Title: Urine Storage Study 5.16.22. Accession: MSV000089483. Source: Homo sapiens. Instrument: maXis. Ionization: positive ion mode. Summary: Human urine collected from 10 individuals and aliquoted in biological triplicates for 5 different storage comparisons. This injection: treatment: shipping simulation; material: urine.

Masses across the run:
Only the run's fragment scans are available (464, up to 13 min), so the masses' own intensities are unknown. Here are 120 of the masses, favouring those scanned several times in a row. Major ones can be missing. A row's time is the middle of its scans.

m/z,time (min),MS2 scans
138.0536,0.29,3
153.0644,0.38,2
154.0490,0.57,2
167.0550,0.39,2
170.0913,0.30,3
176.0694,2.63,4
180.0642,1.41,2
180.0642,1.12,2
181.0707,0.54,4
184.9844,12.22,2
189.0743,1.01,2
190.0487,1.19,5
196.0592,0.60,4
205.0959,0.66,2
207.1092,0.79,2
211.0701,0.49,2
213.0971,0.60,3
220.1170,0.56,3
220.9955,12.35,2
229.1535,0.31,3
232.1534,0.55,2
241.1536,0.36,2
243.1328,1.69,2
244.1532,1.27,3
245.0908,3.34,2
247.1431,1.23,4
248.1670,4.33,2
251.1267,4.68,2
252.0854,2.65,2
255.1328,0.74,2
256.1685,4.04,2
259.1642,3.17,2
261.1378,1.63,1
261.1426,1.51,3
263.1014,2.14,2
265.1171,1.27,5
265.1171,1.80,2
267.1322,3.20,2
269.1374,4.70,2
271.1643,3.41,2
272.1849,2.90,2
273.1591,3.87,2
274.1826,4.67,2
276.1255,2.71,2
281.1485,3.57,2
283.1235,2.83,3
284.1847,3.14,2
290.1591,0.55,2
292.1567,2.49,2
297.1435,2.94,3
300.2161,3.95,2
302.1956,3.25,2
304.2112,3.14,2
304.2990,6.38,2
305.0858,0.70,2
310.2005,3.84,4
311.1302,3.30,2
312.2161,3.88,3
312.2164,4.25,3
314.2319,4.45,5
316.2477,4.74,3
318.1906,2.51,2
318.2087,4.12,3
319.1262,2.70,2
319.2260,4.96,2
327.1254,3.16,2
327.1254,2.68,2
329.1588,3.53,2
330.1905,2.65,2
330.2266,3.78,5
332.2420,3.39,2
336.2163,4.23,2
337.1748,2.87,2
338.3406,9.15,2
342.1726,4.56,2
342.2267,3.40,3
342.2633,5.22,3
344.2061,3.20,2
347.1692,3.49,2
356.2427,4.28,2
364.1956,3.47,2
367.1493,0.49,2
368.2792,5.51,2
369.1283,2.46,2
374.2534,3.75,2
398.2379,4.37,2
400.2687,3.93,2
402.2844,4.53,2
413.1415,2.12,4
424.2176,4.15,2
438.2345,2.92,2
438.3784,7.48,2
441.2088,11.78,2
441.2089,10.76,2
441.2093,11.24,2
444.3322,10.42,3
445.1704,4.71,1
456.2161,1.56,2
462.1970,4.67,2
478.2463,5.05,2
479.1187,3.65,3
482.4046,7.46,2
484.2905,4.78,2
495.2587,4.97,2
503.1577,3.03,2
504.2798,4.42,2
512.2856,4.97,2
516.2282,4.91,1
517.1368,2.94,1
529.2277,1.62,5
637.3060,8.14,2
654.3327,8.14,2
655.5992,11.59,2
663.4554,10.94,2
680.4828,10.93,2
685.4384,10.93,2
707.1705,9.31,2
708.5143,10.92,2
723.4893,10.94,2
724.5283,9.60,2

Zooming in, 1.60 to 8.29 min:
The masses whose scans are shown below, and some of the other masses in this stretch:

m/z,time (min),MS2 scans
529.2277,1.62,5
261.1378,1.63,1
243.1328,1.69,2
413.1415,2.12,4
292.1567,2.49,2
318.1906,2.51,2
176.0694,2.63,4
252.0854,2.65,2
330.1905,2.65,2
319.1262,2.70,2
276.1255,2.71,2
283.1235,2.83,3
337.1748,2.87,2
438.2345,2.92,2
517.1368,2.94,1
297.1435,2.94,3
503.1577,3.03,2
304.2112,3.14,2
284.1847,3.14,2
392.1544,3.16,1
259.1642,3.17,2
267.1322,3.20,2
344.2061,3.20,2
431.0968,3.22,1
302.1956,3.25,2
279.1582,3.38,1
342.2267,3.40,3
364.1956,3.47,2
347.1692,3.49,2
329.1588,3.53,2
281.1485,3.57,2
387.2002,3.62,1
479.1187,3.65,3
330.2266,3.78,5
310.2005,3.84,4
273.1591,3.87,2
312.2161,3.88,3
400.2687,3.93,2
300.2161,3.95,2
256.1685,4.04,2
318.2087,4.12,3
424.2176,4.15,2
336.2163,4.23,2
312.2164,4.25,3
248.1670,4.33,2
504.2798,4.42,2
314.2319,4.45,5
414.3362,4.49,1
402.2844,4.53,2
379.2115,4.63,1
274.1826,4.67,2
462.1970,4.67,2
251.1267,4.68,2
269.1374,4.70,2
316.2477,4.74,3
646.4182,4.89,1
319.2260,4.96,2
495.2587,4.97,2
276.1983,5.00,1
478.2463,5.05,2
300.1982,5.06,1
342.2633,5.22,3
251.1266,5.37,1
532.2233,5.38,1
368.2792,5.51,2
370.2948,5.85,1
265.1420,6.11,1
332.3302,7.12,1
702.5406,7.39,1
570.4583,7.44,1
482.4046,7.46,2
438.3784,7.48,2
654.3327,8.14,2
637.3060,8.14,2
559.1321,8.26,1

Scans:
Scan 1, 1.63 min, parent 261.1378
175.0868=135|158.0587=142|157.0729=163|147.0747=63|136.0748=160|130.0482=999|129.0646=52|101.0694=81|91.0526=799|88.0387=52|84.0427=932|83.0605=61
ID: Small ions: 129.0646 C5H9N2O2+, 101.0694 C4H9N2O+, 91.0526 C7H7+, 88.0387 C3H6NO2+.

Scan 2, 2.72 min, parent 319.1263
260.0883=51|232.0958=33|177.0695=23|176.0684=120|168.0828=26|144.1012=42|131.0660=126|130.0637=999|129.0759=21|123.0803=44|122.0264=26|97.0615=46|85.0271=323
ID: Small ions: 130.0637 C9H8N+, 85.0271 C4H5O2+.

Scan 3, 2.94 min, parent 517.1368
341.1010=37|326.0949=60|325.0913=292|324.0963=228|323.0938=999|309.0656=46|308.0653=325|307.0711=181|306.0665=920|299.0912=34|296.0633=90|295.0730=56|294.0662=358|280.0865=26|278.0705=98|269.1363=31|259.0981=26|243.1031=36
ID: Best ion formula, uncertain: C25H26ClN2O8+.
Annotated peaks:
325.0913 C15H18ClN2O4+
309.0656 C19H14ClO2+
308.0653 C15H15ClNO4+
306.0665 C19H13ClNO+
294.0662 C18H13ClNO+
278.0705 C18H13ClN+

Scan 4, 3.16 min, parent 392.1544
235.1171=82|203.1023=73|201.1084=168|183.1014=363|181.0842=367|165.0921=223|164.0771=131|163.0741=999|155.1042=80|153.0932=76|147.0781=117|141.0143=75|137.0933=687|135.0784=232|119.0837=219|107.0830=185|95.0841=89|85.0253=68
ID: C16H26NO10+; most likely C16H22O10 as [M+NH4]+. No structure assigned. This scan alone may not settle the call.
Annotated peaks:
181.0842 C10H13O3+
163.0741 C10H11O2+
155.1042 C9H15O2+
147.0781 C10H11O+
135.0784 C9H11O+
119.0837 C9H11+
95.0841 C7H11+
Ranked candidates for C16H22O10 [M+NH4]+:
CC(=CC1C(C(=O)OC2OC(C(=O)O)C(O)C(O)C2O)C1(C)C)C(=O)O, p=0.11
other, p=0.89

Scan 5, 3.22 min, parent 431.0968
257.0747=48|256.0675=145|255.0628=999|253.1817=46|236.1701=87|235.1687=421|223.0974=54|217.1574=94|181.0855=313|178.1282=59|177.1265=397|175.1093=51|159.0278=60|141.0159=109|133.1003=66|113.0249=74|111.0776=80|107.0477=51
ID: Best ion formula, uncertain: C21H19O10+. This scan alone may not settle the call.

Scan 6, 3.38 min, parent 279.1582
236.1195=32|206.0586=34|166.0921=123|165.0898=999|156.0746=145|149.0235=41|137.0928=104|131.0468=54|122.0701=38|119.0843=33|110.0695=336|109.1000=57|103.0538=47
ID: C16H23O4+; most likely C16H22O4 as [M+H]+. No structure assigned. This scan alone may not settle the call.
Annotated peaks:
165.0898 C10H13O2+
109.1000 C8H13+
103.0538 C8H7+
Ranked candidates for C16H22O4 [M+H]+:
alpha-Cehc, Cc1c(C)c2c(c(C)c1O)CCC(C)(CCC(=O)O)O2, p=0.26
alpha-tocopheronolactone, Cc1c(C)c(O)c(CCC2(C)CCC(=O)O2)c(C)c1O, p=0.09
COC(=O)CCC1CCc2c(C)c(O)c(C)c(C)c2O1, p=0.07
CC(=O)OCC1(C)CCc2c(C)c(O)c(C)c(C)c2O1, p=0.06
other, p=0.52

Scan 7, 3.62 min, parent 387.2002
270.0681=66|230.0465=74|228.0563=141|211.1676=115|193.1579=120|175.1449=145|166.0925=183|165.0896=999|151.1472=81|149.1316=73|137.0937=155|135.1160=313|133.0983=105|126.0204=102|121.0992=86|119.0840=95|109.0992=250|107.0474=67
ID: Precursor loses C6H8O6 to 211.1676. Small ions: 151.1472 C11H19+, 149.1316 C11H17+, 135.1160 C10H15+, 121.0992 C9H13+, 119.0840 C9H11+.

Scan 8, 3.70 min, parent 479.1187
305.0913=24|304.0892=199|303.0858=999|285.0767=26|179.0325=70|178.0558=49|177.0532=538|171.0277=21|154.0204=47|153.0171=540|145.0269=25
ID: Composition C22H23O12+; not identified further.

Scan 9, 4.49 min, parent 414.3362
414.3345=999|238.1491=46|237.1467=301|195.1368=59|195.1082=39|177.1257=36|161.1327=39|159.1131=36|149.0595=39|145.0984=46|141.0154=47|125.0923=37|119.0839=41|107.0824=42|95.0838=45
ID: Best ion formula, uncertain: C27H44NO2+. This scan alone may not settle the call.

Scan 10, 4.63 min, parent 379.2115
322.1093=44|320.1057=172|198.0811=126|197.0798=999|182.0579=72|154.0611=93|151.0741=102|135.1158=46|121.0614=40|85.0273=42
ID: Tentatively CCCCCCCCCC(=CC1=C(C)C(=O)C(OC)=C(OC)C1=O)C(=O)O (C21H30O6, [M+H]+). Class: Prenol lipids.
Annotated peaks:
197.0798 C10H13O4+
151.0741 C9H11O2+
135.1158 C10H15+
85.0273 C4H5O2+
Ranked candidates for C21H30O6 [M+H]+:
CCCCCCCCCC(=CC1=C(C)C(=O)C(OC)=C(OC)C1=O)C(=O)O, p=0.52
other, p=0.48

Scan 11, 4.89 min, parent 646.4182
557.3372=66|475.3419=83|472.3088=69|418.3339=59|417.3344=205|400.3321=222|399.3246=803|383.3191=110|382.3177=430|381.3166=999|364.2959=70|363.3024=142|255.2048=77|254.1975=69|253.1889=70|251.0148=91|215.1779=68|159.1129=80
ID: Composition C33H60NO11+; not identified further.

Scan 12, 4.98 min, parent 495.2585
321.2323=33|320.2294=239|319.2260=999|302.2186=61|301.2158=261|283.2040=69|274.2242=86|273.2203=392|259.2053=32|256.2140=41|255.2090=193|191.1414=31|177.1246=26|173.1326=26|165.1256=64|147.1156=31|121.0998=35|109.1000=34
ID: Best ion formula, uncertain: C26H39O9+. This ion alone may not settle the call.

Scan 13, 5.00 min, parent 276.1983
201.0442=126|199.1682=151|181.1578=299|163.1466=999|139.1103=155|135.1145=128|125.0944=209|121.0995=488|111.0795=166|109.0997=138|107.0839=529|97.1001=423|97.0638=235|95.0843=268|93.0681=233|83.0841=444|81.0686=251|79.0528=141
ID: Formula candidates: C14H30NO2S+ 0.83. If right, neutral C14H29NO2S, [M+H]+. Under C14H30NO2S+: assigned product ions: 199.1682 C12H23O2+, 181.1578 C12H21O+, 163.1466 C12H19+, 139.1103 C9H15O+, 135.1145 C10H15+, 125.0944 C8H13O+, 121.0995 C9H13+, 111.0795 C7H11O+, 109.0997 C8H13+, 107.0839 C8H11+, 97.1001 C7H13+, 97.0638 C6H9O+, 95.0843 C7H11+, 93.0681 C7H9+, 83.0841 C6H11+, 81.0686 C6H9+, 79.0528 C6H7+.

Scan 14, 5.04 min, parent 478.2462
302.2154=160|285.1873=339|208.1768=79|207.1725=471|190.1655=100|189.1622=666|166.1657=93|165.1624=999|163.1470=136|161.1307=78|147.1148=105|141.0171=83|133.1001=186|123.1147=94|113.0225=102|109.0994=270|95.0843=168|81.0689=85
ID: Small ions: 165.1624 C12H21+, 163.1470 C12H19+, 161.1307 C12H17+, 147.1148 C11H15+, 133.1001 C10H13+, 113.0225 C5H5O3+, 109.0994 C8H13+, 95.0843 C7H11+, 81.0689 C6H9+.

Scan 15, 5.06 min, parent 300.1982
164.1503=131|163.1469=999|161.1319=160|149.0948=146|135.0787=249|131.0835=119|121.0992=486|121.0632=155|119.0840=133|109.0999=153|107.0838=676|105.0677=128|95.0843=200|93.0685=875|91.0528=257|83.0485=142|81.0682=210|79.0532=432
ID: Best ion formula, uncertain: C16H30NO2S+.
Annotated peaks:
163.1469 C12H19+
149.0948 C10H13O+
135.0787 C9H11O+
131.0835 C10H11+
121.0992 C9H13+
121.0632 C8H9O+
119.0840 C9H11+
109.0999 C8H13+
107.0838 C8H11+
95.0843 C7H11+
93.0685 C7H9+
91.0528 C7H7+
83.0485 C5H7O+
81.0682 C6H9+
79.0532 C6H7+

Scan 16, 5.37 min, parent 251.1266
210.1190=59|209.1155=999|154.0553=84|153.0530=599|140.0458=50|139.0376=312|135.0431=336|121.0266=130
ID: C14H19O4+; most likely C14H18O4 as [M+H]+. No structure assigned.
Annotated peaks:
209.1155 C12H17O3+
153.0530 C8H9O3+
139.0376 C7H7O3+
135.0431 C8H7O2+
121.0266 C7H5O2+

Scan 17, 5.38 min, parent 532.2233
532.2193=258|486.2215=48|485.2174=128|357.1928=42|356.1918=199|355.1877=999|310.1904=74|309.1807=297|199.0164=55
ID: Formula candidates: C33H30N3O4+ 0.09.

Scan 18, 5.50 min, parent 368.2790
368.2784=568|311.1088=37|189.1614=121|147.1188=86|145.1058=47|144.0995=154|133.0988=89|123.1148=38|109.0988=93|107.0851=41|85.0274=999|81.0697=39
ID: Formula candidates: C21H38NO4+ 0.77. Under C21H38NO4+: fragments: 189.1614 C14H21+, 144.0995 C7H14NO2+, 107.0851 C8H11+, 85.0274 C4H5O2+.

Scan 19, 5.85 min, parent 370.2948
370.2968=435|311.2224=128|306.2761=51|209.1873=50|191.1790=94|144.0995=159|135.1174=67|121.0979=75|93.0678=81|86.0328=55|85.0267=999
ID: C21H40NO4+; most likely C21H40NO4 as [M]+. No structure assigned. Class: Fatty Acyls. This scan alone may not settle the call.
Annotated peaks:
306.2761 C20H36NO+
209.1873 C14H25O+
144.0995 C7H14NO2+
85.0267 C4H5O2+

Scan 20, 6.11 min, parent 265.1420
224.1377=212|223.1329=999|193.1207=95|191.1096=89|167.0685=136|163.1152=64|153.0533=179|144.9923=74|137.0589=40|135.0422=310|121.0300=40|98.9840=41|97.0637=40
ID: Composition C15H21O4+; not identified further.

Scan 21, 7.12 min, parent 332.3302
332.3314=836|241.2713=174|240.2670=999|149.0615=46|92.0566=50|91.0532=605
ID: Formula candidates: C23H42N+ 0.85. Under C23H42N+: fragments: 240.2670 C16H34N+, 91.0532 C7H7+.

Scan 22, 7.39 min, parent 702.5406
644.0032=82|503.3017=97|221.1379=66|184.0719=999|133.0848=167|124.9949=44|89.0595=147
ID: Formula only (level 4): ion C39H77NO7P+; adduct uncertain.
Annotated peaks:
184.0719 C5H15NO4P+

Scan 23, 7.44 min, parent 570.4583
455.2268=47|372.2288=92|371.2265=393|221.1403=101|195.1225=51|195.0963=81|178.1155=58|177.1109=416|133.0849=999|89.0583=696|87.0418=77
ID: C29H64NO9+; most likely C29H60O9 as [M+NH4]+. No structure assigned. Class: Organooxygen compounds.
Annotated peaks:
177.1109 C8H17O4+
133.0849 C6H13O3+
89.0583 C4H9O2+
Ranked candidates for C29H60O9 [M+NH4]+:
CCCCCCCCCCCC(C)OCCOCCOCCOCCOCCOCCOCCOCCO, p=0.26
CCCCCCCCCCCCCOCCOCCOCCOCCOCCOCCOCCOCCO, p=0.14
CCCCCCCCCCC(CC)OCCOCCOCCOCCOCCOCCOCCOCCO (in silico), p=0.04
CCCCCCC(CCCCCC)OCCOCCOCCOCCOCCOCCOCCOCCO (in silico), p=0.03
other, p=0.53

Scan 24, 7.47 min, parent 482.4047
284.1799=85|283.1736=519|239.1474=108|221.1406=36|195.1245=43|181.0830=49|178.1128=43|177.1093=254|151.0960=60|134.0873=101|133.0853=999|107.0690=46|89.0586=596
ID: C25H56NO7+; most likely C25H52O7 as [M+NH4]+. No structure assigned. Class: Organooxygen compounds.
Annotated peaks:
283.1736 C12H27O7+
239.1474 C10H23O6+
151.0960 C6H15O4+
107.0690 C4H11O3+
Ranked candidates for C25H52O7 [M+NH4]+:
CCCCCCCCCCCCCOCCOCCOCCOCCOCCOCCO, p=0.27
CCCCCCCCCCCC(C)OCCOCCOCCOCCOCCOCCO (in silico), p=0.08
other, p=0.65

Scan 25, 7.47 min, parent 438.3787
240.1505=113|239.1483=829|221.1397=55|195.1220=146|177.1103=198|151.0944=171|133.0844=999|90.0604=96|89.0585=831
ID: C23H52NO6+; most likely C23H48O6 as [M+NH4]+. No structure assigned. Class: Organooxygen compounds.
Annotated peaks:
151.0944 C6H15O4+
Ranked candidates for C23H48O6 [M+NH4]+:
2-[2-[2-[2-(2-tridecoxyethoxy)ethoxy]ethoxy]ethoxy]ethanol, CCCCCCCCCCCCCOCCOCCOCCOCCOCCO, p=0.13
CCCCCCCCCCCC(C)OCCOCCOCCOCCOCCO (in silico), p=0.08
CCCCCCCC(CCCCC)OCCOCCOCCOCCOCCO, p=0.03
other, p=0.76

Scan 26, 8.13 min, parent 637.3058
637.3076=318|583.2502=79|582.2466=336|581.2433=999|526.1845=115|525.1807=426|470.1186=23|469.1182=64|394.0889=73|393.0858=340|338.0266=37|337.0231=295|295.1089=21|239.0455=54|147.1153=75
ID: Best ion formula, uncertain: C33H51O8P2+.

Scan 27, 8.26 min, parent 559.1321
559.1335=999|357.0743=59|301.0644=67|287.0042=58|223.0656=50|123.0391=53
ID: Reads as siloxane background ion. This scan alone may not settle the call.

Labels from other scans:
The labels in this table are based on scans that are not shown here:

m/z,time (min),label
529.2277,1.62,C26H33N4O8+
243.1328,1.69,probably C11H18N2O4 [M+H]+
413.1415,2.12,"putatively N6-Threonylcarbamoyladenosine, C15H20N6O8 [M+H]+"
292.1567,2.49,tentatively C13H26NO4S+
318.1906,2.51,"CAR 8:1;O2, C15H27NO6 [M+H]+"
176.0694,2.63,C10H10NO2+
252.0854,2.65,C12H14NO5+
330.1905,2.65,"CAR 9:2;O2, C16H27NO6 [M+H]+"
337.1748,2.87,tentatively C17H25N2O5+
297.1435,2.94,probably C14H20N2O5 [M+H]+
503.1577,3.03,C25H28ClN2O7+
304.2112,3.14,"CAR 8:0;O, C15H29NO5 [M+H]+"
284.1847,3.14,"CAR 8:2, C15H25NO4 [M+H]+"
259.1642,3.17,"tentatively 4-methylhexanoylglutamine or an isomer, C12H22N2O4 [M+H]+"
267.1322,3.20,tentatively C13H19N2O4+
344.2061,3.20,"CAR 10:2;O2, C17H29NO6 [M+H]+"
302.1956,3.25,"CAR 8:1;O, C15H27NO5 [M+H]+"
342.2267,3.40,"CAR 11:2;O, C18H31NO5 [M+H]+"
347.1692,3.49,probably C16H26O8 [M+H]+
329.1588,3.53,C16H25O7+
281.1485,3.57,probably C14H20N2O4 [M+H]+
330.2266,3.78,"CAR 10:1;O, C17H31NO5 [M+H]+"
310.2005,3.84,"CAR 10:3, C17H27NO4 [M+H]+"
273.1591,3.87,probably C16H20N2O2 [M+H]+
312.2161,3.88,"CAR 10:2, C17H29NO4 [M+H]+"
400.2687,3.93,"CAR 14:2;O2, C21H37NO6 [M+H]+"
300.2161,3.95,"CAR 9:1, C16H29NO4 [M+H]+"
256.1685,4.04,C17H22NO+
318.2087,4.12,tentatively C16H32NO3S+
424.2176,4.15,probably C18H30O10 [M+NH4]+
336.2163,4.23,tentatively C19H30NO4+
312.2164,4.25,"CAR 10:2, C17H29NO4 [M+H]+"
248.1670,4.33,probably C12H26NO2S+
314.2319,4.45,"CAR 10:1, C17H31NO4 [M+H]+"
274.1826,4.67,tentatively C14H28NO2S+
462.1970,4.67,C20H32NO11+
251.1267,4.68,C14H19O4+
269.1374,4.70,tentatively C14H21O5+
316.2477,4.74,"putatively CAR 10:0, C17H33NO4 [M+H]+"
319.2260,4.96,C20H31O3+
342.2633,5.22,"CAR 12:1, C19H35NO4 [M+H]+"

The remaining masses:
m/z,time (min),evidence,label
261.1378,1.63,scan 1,unknown
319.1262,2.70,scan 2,unknown
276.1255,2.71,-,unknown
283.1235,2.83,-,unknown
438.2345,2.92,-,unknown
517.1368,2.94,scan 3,tentatively C25H26ClN2O8+
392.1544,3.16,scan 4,probably C16H22O10 [M+NH4]+
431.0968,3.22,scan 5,tentatively C21H19O10+
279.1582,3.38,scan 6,probably C16H22O4 [M+H]+
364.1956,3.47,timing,probably [M+NH4]+ of the molecule that gives 347.1692 (C16H26O8)
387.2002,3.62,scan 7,unknown
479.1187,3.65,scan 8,probably C22H23O12+
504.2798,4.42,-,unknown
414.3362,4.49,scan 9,tentatively C27H44NO2+
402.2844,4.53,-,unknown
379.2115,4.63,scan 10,"tentatively CCCCCCCCCC(=CC1=C(C)C(=O)C(OC)=C(OC)C1=O)C(=O)O, C21H30O6 [M+H]+"
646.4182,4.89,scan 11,probably C33H60NO11+
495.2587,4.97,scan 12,tentatively C26H39O9+
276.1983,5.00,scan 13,unknown
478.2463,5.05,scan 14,unknown
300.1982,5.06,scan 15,tentatively C16H30NO2S+
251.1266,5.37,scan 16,probably C14H18O4 [M+H]+
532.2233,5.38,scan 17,unknown
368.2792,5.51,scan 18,unknown
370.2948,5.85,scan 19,probably C21H40NO4 [M]+
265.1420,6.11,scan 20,probably C15H21O4+
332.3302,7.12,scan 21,unknown
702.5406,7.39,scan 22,C39H77NO7P+
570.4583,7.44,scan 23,probably C29H60O9 [M+NH4]+
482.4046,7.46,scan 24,probably C25H52O7 [M+NH4]+
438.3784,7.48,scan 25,probably C23H48O6 [M+NH4]+
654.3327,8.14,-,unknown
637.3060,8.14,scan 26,tentatively C33H51O8P2+
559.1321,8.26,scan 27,probably a siloxane background ion

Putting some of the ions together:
- At 3.49 min, 2 masses probably come from one molecule, C16H26O8: 347.1692 [M+H]+ and 364.1956 [M+NH4]+.